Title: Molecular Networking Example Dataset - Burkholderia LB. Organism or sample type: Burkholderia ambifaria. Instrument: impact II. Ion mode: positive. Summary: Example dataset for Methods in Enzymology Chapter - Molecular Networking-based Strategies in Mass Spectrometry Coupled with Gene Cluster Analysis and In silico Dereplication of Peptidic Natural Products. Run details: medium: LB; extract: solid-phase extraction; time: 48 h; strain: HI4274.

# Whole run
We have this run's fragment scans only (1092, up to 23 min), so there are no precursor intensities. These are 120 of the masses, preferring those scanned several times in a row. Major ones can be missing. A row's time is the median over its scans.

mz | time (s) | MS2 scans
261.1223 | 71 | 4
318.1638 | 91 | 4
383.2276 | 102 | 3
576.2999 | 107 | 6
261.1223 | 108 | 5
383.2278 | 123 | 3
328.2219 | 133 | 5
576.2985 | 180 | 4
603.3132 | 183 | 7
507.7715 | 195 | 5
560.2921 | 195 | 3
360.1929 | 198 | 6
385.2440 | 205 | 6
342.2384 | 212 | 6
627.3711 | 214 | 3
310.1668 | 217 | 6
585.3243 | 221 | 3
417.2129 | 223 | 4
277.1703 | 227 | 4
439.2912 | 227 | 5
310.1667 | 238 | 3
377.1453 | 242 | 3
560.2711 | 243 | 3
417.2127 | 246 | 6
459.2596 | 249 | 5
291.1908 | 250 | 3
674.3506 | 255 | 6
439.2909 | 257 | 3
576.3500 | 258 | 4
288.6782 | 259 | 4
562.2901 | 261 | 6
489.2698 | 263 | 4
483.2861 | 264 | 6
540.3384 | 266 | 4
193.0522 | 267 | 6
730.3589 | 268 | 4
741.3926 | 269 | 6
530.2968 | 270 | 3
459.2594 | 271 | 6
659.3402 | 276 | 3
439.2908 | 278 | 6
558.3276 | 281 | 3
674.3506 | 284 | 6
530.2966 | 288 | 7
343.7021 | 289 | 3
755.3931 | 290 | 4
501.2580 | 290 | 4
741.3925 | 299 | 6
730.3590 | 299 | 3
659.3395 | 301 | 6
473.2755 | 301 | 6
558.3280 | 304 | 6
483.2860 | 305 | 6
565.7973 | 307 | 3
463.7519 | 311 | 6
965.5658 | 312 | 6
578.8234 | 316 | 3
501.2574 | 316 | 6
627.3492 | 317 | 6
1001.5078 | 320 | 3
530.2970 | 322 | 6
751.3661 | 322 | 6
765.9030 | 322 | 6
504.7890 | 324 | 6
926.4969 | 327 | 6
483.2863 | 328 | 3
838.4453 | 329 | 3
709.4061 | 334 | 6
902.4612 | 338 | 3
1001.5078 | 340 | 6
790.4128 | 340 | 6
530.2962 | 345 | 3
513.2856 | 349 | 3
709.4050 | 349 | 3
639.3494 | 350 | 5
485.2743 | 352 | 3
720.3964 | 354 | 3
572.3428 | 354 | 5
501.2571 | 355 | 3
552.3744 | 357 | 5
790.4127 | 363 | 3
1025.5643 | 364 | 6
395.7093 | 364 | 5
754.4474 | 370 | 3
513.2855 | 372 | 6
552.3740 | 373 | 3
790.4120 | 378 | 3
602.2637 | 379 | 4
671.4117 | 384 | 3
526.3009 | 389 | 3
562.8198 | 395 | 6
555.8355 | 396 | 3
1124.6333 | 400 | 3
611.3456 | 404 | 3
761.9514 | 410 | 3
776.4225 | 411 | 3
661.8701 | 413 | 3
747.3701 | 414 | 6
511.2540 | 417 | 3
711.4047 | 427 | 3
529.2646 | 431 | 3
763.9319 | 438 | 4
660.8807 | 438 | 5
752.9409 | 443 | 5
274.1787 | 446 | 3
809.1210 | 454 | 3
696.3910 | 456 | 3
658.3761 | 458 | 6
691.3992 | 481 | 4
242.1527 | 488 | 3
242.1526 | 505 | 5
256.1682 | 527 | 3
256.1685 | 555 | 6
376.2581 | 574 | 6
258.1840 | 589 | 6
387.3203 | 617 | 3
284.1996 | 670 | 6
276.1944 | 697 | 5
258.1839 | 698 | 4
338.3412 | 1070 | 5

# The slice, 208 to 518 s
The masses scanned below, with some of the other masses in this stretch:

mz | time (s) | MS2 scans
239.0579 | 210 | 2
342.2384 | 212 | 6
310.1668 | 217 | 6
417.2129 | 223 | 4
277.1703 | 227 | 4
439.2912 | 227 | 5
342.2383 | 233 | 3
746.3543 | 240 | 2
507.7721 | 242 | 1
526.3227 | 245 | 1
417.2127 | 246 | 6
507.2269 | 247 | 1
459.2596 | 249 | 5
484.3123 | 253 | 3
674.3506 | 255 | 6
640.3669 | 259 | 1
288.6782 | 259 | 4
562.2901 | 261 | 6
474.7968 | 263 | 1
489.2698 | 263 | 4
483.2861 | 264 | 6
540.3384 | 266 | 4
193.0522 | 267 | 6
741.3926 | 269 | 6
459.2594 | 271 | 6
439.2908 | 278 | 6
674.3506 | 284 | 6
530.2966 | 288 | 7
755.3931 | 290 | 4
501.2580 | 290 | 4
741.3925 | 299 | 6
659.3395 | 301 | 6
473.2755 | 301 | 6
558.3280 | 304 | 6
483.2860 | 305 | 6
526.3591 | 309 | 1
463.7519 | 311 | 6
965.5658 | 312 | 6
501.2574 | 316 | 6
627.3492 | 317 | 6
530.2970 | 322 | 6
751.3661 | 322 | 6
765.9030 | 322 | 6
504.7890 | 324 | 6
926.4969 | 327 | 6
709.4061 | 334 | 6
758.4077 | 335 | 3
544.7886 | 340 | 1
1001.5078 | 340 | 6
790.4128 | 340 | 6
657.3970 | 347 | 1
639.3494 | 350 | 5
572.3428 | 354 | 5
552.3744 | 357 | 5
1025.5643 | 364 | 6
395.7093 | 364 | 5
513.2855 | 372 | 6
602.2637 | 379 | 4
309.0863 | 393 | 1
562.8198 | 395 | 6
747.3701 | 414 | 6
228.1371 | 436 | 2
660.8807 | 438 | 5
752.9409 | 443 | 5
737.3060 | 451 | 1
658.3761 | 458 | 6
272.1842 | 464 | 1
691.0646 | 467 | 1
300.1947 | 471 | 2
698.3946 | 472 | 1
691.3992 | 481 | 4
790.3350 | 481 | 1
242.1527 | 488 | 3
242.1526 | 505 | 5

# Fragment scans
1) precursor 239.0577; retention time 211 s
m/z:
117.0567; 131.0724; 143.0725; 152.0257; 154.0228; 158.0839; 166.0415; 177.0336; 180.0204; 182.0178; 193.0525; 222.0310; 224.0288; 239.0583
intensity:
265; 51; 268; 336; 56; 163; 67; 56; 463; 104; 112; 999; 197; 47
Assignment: C11H12ClN2O2+; most likely C11H11ClN2O2 as [M+H]+. No structure assigned.
Assigned peaks:
  239.0583 precursor
  222.0310 C11H9ClNO2+ (NH3 lost)
  193.0525 C10H10ClN2+ (CH2O2 lost)
  180.0204 C9H7ClNO+ (C2H5NO lost)
  166.0415 C9H9ClN+ (C2H3NO2 lost)
  158.0839 C10H10N2+•
  152.0257 C8H7ClN+ (C3H5NO2 lost)
  143.0725 C10H9N+•
  117.0567 C8H7N+•
Possible structures for C11H11ClN2O2 [M+H]+ (probability):
  NC(Cc1c[nH]c2c(Cl)cccc12)C(=O)O: 0.15
  NC(Cc1c[nH]c2cc(Cl)ccc12)C(=O)O: 0.10
  5-chloro-dl-tryptophan, NC(Cc1c[nH]c2ccc(Cl)cc12)C(=O)O: 0.04
  2-amino-3-(4-chloro-1H-indol-3-yl)propanoic acid, NC(Cc1c[nH]c2cccc(Cl)c12)C(=O)O: 0.03
  something else: 0.68

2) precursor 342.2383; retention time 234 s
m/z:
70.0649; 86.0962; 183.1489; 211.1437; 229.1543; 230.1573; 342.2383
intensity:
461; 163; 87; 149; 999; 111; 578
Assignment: Putatively diprotin A (C17H31N3O4, [M+H]+): C(N)(C(=O)N1CCCC1C(=O)NC(C(=O)O)C(C)CC)C(C)CC No standard was run, so an isomer is possible. Class: Organic acids and derivatives / Carboxylic acids and derivatives.
Assigned peaks:
  342.2383 precursor
  229.1543 C11H21N2O3+
  211.1437 C11H19N2O2+
  183.1489 C10H19N2O+
  86.0962 C5H12N+
  70.0649 C4H8N+

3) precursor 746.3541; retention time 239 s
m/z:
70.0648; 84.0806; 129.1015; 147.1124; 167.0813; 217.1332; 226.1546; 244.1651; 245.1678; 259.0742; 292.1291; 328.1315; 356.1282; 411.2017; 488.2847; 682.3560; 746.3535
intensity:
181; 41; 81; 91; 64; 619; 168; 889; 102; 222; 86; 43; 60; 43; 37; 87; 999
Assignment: C35H52N7O9S+; most likely C35H51N7O9S as [M+H]+. No structure assigned. Class: Polypeptides.
Assigned peaks:
  746.3535 precursor
  244.1651 C11H22N3O3+
  226.1546 C11H20N3O2+
  217.1332 C13H17N2O+
  167.0813 C8H11N2O2+
  147.1124 C6H15N2O2+
  129.1015 C6H13N2O+
  84.0806 C5H10N+
  70.0648 C4H8N+
Possible structures for C35H51N7O9S [M+H]+ (probability):
  CS(=O)CCC(NC(=O)C1CCC(=O)N1)C(=O)N1CCCC1C(=O)NC(Cc1ccccc1)C(=O)N1CCCC1C(=O)NC(CCCCN)C(=O)O (in silico): 0.21
  something else: 0.79

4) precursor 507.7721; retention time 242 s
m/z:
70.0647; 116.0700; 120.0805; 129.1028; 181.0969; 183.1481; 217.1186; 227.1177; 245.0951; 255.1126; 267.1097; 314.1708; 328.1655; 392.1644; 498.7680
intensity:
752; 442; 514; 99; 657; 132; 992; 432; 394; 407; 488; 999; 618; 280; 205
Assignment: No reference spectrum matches. No formula scored well. Fragments with one fitting formula: 129.1028 C6H13N2O+, 120.0805 C8H10N+, 116.0700 C5H10NO2+, 70.0647 C4H8N+. Possible markers: 120.0805 (phenylalanine immonium), 70.0647 (proline immonium).

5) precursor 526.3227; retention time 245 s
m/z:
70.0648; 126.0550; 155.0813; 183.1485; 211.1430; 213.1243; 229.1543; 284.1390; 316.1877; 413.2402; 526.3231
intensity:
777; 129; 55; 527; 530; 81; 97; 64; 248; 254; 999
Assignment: C25H44N5O7+; most likely C25H43N5O7 as [M+H]+. No structure assigned.
Assigned peaks:
  526.3231 precursor
  284.1390 C16H18N3O2+
  229.1543 C11H21N2O3+
  213.1243 C13H15N3+•
  211.1430 C11H19N2O2+
  183.1485 C10H19N2O+
  155.0813 C7H11N2O2+
  126.0550 C6H8NO2+
  70.0648 C4H8N+

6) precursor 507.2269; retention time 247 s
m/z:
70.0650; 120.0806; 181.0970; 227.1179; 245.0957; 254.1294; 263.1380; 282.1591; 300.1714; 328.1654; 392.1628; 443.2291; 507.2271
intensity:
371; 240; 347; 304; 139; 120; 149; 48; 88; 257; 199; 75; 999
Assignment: C24H35N4O6S+; most likely C24H34N4O6S as [M+H]+. No structure assigned. Class: Polypeptides.
Assigned peaks:
  507.2271 precursor
  392.1628 C19H26N3O4S+
  282.1591 C17H20N3O+
  263.1380 C14H19N2O3+
  227.1179 C14H15N2O+
  181.0970 C9H13N2O2+
  120.0806 C8H10N+
  70.0650 C4H8N+
Possible structures for C24H34N4O6S [M+H]+ (probability):
  CS(=O)CCC(N)C(=O)N1CCCC1C(=O)NC(Cc1ccccc1)C(=O)N1CCCC1C(=O)O (in silico): 0.11
  something else: 0.89

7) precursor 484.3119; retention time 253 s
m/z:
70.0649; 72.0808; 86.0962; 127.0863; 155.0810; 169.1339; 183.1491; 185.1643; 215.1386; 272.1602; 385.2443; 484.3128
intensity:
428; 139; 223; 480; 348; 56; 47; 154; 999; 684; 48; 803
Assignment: C23H42N5O6+; most likely C23H41N5O6 as [M+H]+. No structure assigned.
Assigned peaks:
  484.3128 precursor
  385.2443 C18H33N4O5+ (C5H9NO lost)
  272.1602 C12H22N3O4+
  215.1386 C10H19N2O3+
  185.1643 C10H21N2O+
  183.1491 C10H19N2O+
  169.1339 C9H17N2O+
  155.0810 C7H11N2O2+
  127.0863 C6H11N2O+
  86.0962 C5H12N+
  72.0808 C4H10N+
  70.0649 C4H8N+
Possible structures for C23H41N5O6 [M+H]+ (probability):
  CC(C)CC(NC(=O)C(N)C(C)C)C(=O)NCC(=O)N1CCCC1C(=O)NC(C(=O)O)C(C)C: 0.47
  CCC(C)C(NC(=O)C(N)C(C)C)C(=O)NCC(=O)N1CCCC1C(=O)NC(C(=O)O)C(C)C (in silico): 0.04
  CCC(C)C(N)C(=O)NC(C(=O)NCC(=O)N1CCCC1C(=O)NC(C(=O)O)C(C)C)C(C)C (in silico): 0.04
  something else: 0.45

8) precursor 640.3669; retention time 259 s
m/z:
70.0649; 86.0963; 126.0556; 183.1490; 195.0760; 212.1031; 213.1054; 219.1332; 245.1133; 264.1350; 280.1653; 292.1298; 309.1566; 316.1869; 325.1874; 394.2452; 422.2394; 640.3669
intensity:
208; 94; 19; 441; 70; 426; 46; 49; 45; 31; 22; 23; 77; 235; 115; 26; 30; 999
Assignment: C29H50N7O9+; most likely C29H49N7O9 as [M+H]+. No structure assigned.
Assigned peaks:
  640.3669 precursor
  394.2452 C19H32N5O4+
  280.1653 C14H22N3O3+
  212.1031 C9H14N3O3+
  195.0760 C9H11N2O3+
  183.1490 C10H19N2O+
  86.0963 C5H12N+
  70.0649 C4H8N+

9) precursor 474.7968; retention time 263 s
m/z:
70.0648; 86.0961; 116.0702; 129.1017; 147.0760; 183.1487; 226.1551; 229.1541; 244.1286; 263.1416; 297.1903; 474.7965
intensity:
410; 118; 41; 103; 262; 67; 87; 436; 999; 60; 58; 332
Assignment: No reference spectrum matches. No formula scored well. Fragments with one fitting formula: 86.0961 C5H12N+, 70.0648 C4H8N+. Possible markers: 70.0648 (proline immonium).

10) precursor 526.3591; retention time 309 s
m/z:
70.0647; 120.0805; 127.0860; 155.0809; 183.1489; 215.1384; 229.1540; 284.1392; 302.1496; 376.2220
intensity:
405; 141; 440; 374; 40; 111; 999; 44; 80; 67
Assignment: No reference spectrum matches. No formula scored well. Fragments with one fitting formula: 120.0805 C8H10N+, 70.0647 C4H8N+. Possible markers: 70.0647 (proline immonium).

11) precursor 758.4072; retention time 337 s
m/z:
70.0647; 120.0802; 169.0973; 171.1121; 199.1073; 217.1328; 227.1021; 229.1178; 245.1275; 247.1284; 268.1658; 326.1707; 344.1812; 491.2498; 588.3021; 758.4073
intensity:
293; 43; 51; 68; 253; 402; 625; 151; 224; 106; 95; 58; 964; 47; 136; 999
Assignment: C37H56N7O10+; most likely C37H55N7O10 as [M+H]+. No structure assigned. Class: Carboxylic acids and derivatives.
Assigned peaks:
  758.4073 precursor
  245.1275 C14H17N2O2+
  217.1328 C13H17N2O+
  199.1073 C9H15N2O3+
  171.1121 C8H15N2O2+
  169.0973 C8H13N2O2+
  120.0802 C8H10N+
  70.0647 C4H8N+
Possible structures for C37H55N7O10 [M+H]+ (probability):
  CC(NC(=O)C(N)C(C)C)C(=O)N1CCCC1C(=O)NC(Cc1ccccc1)C(=O)N1CCCC1C(=O)NC(CCC(=O)O)C(=O)NC(C(=O)O)C(C)C (in silico): 0.19
  something else: 0.81

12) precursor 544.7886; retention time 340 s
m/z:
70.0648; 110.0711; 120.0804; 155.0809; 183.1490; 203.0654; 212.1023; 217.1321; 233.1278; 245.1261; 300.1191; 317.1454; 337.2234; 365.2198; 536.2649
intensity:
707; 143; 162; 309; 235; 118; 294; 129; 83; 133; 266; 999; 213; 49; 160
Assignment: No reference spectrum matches. No formula scored well. Fragments with one fitting formula: 120.0804 C8H10N+, 70.0648 C4H8N+. Possible markers: 120.0804 (phenylalanine immonium), 70.0648 (proline immonium).

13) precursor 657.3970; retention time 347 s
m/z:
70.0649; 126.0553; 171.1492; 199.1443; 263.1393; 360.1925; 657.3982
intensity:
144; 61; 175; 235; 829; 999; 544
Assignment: Likely CC(C)C(N)C(=O)NC(C(=O)NC(C(=O)N1CCCC1C(=O)N1CCCC1C(=O)NC(Cc1ccccc1)C(=O)O)C(C)C)C(C)C or a close isomer (C34H52N6O7, [M+H]+). Class: Polypeptides.
Assigned peaks:
  657.3982 precursor
  263.1393 C14H19N2O3+
  199.1443 C10H19N2O2+
  171.1492 C9H19N2O+
  126.0553 C6H8NO2+
  70.0649 C4H8N+

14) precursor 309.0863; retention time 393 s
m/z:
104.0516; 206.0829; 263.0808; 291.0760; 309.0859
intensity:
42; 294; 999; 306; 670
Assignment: C17H13N2O4+; most likely C17H12N2O4 as [M+H]+. No structure assigned.
Assigned peaks:
  309.0859 precursor
  291.0760 C17H11N2O3+ (H2O lost)
  263.0808 C16H11N2O2+ (CH2O2 lost)
  206.0829 C14H10N2+•
Possible structures for C17H12N2O4 [M+H]+ (probability):
  Flazin, O=C(O)c1cc2c([nH]c3ccccc32)c(-c2ccc(CO)o2)n1: 0.40
  Chaetominedione, O=c1[nH]c(O)c2cc3ccccc3nc2c1-c1ccc(CO)o1: 0.20
  O=C(O)CN1C(=O)c2ccccc2N2C(=O)c3ccccc3C12: 0.08
  O=C1OCC2=C1C(c1ccccn1)c1cc3c(cc1N2)OCO3: 0.03
  something else: 0.29

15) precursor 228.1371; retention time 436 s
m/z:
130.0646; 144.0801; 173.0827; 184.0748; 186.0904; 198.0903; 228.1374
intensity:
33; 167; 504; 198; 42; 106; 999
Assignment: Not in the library, but it fragments like Leptomerine (CCCc1cc(=O)c2ccccc2n1C) offset by +26.0157 = +C2H2. That gives C15H17NO ([M+H]+). Most simply C2H2 more (two carbons and a double bond), position undetermined. The formula is firmer than the structure.
Assigned peaks:
  228.1374 precursor
  198.0903 C13H12NO+ (C2H6 lost)
  186.0904 C12H12NO+ (C3H6 lost)
  184.0748 C12H10NO+ (C3H8 lost)
  173.0827 C11H11NO+•
  144.0801 C10H10N+ (C5H8O lost)
  130.0646 C9H8N+ (C6H10O lost)

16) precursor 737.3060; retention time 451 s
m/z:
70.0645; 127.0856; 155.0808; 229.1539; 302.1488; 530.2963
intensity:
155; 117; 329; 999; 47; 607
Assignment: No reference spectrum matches. Ranked ion formulas (unconfirmed): C30H49N4O17+, score 0.10. Fragments with one fitting formula: 70.0645 C4H8N+. Possible markers: 70.0645 (proline immonium).

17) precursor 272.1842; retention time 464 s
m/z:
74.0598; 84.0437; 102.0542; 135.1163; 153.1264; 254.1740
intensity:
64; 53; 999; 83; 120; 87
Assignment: [M+H]+, C14H25NO4, CCCCCCCC(O)CC(=O)NC1CCOC1=O, 3-hydroxy-C10-homoserine lactone [level 2].
Assigned peaks:
  254.1740 C14H24NO3+ (H2O lost)
  153.1264 C10H17O+
  135.1163 C10H15+
  102.0542 C4H8NO2+
  84.0437 C4H6NO+

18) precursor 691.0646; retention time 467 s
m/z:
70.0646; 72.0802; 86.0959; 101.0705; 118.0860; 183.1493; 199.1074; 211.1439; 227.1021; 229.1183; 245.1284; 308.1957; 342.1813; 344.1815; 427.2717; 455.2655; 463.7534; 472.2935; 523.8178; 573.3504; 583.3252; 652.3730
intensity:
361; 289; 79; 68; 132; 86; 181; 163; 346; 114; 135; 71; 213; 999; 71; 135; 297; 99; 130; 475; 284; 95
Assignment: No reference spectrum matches. No formula scored well. Fragments with one fitting formula: 118.0860 C5H12NO2+, 101.0705 C4H9N2O+, 86.0959 C5H12N+, 72.0802 C4H10N+, 70.0646 C4H8N+. Possible markers: 70.0646 (proline immonium).

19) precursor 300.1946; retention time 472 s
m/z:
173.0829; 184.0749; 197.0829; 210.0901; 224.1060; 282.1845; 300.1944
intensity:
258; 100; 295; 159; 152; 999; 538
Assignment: C19H26NO2+; most likely C19H25NO2 as [M+H]+. No structure assigned. Class: Quinolines and derivatives.
Assigned peaks:
  300.1944 precursor
  282.1845 C19H24NO+ (H2O lost)
  197.0829 C13H11NO+•
  184.0749 C12H10NO+
  173.0829 C11H11NO+•
Possible structures for C19H25NO2 [M+H]+ (probability):
  2-[(E)-1-hydroxynon-2-enyl]-3-methyl-1H-quinolin-4-one, CCCCCCC=CC(O)c1[nH]c2ccccc2c(=O)c1C: 0.06
  CCCCCC(O)C=CCc1[nH]c2ccccc2c(=O)c1C (in silico): 0.06
  something else: 0.88

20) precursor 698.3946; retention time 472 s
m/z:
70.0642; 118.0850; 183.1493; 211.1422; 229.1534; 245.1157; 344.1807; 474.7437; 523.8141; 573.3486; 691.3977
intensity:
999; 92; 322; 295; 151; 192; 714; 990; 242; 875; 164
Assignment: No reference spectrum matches. No formula scored well. Fragments with one fitting formula: 118.0850 C5H12NO2+, 70.0642 C4H8N+. Possible markers: 70.0642 (proline immonium).

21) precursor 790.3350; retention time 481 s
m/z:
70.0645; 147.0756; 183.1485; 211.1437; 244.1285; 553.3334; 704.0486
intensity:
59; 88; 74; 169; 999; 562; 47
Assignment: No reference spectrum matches. No formula scored well. Fragments with one fitting formula: 147.0756 C5H11N2O3+, 70.0645 C4H8N+.

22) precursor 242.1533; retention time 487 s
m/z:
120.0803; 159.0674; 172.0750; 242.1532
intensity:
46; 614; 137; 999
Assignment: Ion formula C16H20NO+; adduct and structure open.
Assigned peaks:
  242.1532 precursor
  172.0750 C11H10NO+ (C5H10 lost)
  159.0674 C10H9NO+•
  120.0803 C8H10N+

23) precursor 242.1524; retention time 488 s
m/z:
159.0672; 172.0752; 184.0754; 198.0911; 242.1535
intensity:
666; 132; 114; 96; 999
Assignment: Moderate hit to 2-(hept-2-en-1-yl)quinolin-4(1H)-one, CCCCC=CCc1cc(=O)c2ccccc2[nH]1; C16H19NO as [M+H]+. The formula is firmer than the structure.
Assigned peaks:
  242.1535 precursor
  198.0911 C13H12NO+ (C3H8 lost)
  184.0754 C12H10NO+ (C4H10 lost)
  172.0752 C11H10NO+ (C5H10 lost)
  159.0672 C10H9NO+•

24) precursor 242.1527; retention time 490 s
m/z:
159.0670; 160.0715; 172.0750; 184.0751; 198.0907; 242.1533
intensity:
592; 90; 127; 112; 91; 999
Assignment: Level 3: C16H19NO | [M+H]+ | 2-(hept-2-en-1-yl)quinolin-4(1H)-one or isomer | CCCCC=CCc1cc(=O)c2ccccc2[nH]1.
Assigned peaks:
  242.1533 precursor
  198.0907 C13H12NO+ (C3H8 lost)
  184.0751 C12H10NO+ (C4H10 lost)
  172.0750 C11H10NO+ (C5H10 lost)
  159.0670 C10H9NO+•

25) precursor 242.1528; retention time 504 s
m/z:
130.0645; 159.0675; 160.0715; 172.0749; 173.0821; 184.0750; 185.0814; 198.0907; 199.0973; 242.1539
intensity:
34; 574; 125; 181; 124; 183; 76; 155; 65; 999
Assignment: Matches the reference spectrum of 2-(hept-2-en-1-yl)quinolin-4(1H)-one. Formula C16H19NO, ion [M+H]+, structure CCCCC=CCc1cc(=O)c2ccccc2[nH]1. A positional isomer or stereoisomer could give the same spectrum. Compound class: Organoheterocyclic compounds > Quinolines and derivatives.
Assigned peaks:
  242.1539 precursor
  199.0973 C13H13NO+•
  198.0907 C13H12NO+ (C3H8 lost)
  184.0750 C12H10NO+ (C4H10 lost)
  173.0821 C11H11NO+•
  172.0749 C11H10NO+ (C5H10 lost)
  159.0675 C10H9NO+•
  130.0645 C9H8N+

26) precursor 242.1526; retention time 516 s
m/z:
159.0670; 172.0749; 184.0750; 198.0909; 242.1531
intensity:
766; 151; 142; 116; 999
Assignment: Ion formula C16H20NO+; adduct and structure open. Class: Quinolines and derivatives.
Assigned peaks:
  242.1531 precursor
  198.0909 C13H12NO+ (C3H8 lost)
  184.0750 C12H10NO+ (C4H10 lost)
  172.0749 C11H10NO+ (C5H10 lost)
  159.0670 C10H9NO+•

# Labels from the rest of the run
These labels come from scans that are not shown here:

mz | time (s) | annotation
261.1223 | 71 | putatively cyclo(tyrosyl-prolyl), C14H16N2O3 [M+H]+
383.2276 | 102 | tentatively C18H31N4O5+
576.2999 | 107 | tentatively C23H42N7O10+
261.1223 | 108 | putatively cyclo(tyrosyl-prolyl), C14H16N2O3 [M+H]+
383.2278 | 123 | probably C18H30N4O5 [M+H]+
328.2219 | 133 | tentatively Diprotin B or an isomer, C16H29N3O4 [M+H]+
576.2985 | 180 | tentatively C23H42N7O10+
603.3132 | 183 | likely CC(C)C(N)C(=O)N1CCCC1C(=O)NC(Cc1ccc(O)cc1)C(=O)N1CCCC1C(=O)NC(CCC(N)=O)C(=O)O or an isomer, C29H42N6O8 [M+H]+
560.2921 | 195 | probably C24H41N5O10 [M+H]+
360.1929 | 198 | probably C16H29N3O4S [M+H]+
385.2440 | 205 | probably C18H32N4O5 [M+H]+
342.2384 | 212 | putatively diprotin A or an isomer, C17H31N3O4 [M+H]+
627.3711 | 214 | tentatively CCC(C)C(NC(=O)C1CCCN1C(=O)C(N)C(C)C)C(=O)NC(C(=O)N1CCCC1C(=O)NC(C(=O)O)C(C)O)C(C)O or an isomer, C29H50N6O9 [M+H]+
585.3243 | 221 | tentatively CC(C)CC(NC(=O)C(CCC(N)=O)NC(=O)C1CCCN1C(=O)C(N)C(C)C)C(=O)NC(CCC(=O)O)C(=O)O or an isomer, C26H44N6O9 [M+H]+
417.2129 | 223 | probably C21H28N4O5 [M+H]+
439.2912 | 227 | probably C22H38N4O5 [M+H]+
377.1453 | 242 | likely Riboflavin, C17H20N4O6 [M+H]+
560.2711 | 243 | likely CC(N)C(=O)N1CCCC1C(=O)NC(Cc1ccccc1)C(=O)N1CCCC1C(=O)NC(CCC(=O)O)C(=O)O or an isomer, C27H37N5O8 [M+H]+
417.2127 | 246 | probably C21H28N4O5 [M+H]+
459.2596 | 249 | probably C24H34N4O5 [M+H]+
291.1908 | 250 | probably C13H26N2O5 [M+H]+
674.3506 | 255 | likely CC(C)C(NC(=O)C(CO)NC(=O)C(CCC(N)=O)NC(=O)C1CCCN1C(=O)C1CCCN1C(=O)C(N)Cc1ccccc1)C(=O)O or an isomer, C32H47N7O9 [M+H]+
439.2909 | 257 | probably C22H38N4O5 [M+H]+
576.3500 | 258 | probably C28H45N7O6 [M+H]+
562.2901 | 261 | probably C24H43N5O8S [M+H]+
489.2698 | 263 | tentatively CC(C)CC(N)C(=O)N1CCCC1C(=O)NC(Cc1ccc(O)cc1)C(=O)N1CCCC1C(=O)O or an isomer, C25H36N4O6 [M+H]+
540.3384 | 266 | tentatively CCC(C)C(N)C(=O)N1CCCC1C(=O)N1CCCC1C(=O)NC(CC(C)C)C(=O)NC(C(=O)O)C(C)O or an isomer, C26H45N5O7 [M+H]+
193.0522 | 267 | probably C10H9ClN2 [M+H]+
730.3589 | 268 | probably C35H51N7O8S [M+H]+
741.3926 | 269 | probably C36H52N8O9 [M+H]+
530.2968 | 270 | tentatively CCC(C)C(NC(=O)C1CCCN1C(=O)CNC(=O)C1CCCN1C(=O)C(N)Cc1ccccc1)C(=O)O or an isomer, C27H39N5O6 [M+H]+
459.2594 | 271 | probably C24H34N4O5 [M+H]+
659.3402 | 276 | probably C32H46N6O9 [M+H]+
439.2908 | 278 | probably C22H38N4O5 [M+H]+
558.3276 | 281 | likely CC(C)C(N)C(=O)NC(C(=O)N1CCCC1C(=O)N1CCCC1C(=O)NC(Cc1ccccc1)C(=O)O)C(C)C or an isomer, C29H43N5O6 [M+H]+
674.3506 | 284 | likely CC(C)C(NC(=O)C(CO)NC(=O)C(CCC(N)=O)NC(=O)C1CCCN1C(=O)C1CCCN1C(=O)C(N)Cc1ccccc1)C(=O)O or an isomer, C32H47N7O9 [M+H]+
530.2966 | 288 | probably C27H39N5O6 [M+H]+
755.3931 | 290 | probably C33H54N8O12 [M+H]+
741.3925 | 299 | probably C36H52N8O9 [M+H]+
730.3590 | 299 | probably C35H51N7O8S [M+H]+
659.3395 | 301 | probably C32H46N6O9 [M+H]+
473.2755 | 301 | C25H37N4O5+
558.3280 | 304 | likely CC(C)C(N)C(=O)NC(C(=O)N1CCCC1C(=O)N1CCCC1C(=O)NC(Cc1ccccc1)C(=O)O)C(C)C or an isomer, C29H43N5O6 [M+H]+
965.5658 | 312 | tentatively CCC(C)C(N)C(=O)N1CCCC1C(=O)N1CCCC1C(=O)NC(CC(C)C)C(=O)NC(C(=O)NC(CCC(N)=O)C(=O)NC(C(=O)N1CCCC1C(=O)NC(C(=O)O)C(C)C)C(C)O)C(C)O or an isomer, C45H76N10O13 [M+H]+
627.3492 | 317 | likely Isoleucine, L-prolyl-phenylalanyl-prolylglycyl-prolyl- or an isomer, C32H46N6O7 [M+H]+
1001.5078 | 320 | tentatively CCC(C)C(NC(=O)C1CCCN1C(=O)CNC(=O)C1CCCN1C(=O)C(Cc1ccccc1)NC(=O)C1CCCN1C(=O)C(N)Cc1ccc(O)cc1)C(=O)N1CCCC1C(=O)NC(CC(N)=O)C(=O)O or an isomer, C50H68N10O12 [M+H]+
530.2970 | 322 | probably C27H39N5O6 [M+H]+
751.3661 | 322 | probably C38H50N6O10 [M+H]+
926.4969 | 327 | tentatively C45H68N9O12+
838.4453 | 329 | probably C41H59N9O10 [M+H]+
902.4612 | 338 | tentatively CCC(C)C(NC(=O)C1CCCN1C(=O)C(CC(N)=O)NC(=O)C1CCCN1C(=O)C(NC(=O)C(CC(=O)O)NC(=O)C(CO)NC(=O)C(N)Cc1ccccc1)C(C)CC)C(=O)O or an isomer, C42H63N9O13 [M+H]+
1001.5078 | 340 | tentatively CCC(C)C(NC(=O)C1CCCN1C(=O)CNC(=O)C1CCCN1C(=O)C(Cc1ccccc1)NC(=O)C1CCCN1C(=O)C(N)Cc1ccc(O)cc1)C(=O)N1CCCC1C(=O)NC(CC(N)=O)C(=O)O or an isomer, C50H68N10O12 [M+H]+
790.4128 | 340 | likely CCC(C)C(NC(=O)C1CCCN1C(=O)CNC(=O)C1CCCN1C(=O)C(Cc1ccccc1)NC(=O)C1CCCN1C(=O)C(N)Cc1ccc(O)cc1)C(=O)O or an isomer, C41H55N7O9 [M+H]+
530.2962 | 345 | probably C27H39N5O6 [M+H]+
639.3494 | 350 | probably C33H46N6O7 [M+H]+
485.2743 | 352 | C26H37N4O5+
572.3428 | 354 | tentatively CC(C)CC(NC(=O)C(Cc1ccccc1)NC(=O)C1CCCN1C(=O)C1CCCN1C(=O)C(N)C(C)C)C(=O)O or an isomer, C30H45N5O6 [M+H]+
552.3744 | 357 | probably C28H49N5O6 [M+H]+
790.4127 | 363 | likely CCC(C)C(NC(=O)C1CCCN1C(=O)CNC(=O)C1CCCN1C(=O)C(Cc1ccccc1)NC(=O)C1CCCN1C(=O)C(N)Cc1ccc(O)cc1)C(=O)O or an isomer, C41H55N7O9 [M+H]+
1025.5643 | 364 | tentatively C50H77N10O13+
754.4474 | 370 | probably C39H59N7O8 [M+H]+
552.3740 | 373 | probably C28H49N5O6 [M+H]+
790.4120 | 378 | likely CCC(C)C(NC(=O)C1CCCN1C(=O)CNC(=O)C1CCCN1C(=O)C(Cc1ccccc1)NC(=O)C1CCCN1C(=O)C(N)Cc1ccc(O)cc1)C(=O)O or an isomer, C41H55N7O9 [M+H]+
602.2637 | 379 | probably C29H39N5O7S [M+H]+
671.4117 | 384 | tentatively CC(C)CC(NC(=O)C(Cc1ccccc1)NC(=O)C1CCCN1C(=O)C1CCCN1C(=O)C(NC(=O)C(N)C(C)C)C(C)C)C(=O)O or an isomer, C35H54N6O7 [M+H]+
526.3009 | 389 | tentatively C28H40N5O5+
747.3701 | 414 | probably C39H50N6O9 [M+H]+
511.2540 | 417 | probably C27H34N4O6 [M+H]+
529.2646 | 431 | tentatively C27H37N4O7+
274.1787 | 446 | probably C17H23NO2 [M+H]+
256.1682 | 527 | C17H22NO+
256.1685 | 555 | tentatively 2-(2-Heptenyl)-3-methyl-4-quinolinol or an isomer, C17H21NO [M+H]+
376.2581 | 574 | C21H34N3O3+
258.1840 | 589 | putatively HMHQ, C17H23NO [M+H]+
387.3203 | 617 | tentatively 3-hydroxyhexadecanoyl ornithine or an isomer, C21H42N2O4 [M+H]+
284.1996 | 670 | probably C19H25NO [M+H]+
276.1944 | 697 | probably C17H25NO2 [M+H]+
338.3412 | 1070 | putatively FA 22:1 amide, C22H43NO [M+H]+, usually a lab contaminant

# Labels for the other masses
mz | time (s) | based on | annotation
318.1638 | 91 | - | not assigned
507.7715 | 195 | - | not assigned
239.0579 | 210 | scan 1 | probably C11H11ClN2O2 [M+H]+
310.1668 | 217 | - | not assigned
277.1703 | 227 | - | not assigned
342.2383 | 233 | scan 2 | putatively diprotin A or an isomer, C17H31N3O4 [M+H]+
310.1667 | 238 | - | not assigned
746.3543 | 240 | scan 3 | probably C35H51N7O9S [M+H]+
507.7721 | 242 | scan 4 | not assigned
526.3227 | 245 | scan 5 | probably C25H43N5O7 [M+H]+
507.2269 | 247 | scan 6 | probably C24H34N4O6S [M+H]+
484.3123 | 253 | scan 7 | probably C23H41N5O6 [M+H]+
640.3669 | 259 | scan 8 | probably C29H49N7O9 [M+H]+
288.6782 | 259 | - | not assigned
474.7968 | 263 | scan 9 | not assigned
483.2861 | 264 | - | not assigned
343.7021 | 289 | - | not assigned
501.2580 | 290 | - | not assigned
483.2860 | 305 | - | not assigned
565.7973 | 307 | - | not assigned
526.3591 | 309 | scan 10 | not assigned
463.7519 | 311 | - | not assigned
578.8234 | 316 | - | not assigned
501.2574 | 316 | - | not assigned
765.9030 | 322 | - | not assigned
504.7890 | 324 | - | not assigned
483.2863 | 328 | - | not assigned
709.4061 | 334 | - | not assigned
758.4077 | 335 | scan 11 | probably C37H55N7O10 [M+H]+
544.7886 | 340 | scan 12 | not assigned
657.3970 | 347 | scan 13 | likely CC(C)C(N)C(=O)NC(C(=O)NC(C(=O)N1CCCC1C(=O)N1CCCC1C(=O)NC(Cc1ccccc1)C(=O)O)C(C)C)C(C)C or an isomer, C34H52N6O7 [M+H]+
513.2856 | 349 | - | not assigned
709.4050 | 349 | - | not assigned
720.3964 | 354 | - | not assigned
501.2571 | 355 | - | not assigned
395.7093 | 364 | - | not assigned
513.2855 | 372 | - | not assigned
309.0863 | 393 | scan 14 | probably C17H12N2O4 [M+H]+
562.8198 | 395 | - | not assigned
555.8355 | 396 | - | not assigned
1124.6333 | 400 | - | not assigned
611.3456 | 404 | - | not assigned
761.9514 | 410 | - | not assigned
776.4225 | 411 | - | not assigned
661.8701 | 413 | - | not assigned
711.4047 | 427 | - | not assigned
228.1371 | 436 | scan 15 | probably C15H17NO [M+H]+
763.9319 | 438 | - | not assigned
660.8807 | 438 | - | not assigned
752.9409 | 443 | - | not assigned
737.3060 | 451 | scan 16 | not assigned
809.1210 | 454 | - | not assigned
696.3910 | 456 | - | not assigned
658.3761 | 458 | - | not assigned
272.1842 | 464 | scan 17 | putatively 3-hydroxy-C10-homoserine lactone, C14H25NO4 [M+H]+
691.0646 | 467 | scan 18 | not assigned
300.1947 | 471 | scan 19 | probably C19H25NO2 [M+H]+
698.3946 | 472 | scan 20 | not assigned
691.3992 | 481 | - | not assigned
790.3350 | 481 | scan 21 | not assigned
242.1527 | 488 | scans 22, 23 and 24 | tentatively 2-(hept-2-en-1-yl)quinolin-4(1H)-one or an isomer, C16H19NO [M+H]+
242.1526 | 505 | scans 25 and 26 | putatively 2-(hept-2-en-1-yl)quinolin-4(1H)-one, C16H19NO [M+H]+
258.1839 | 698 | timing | probably [M+H-H2O]+ of the molecule that gives 276.1944 (C17H25NO2)

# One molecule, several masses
- At 697 s, 2 masses probably come from one molecule, C17H25NO2: 276.1944 [M+H]+ and 258.1839 [M+H-H2O]+.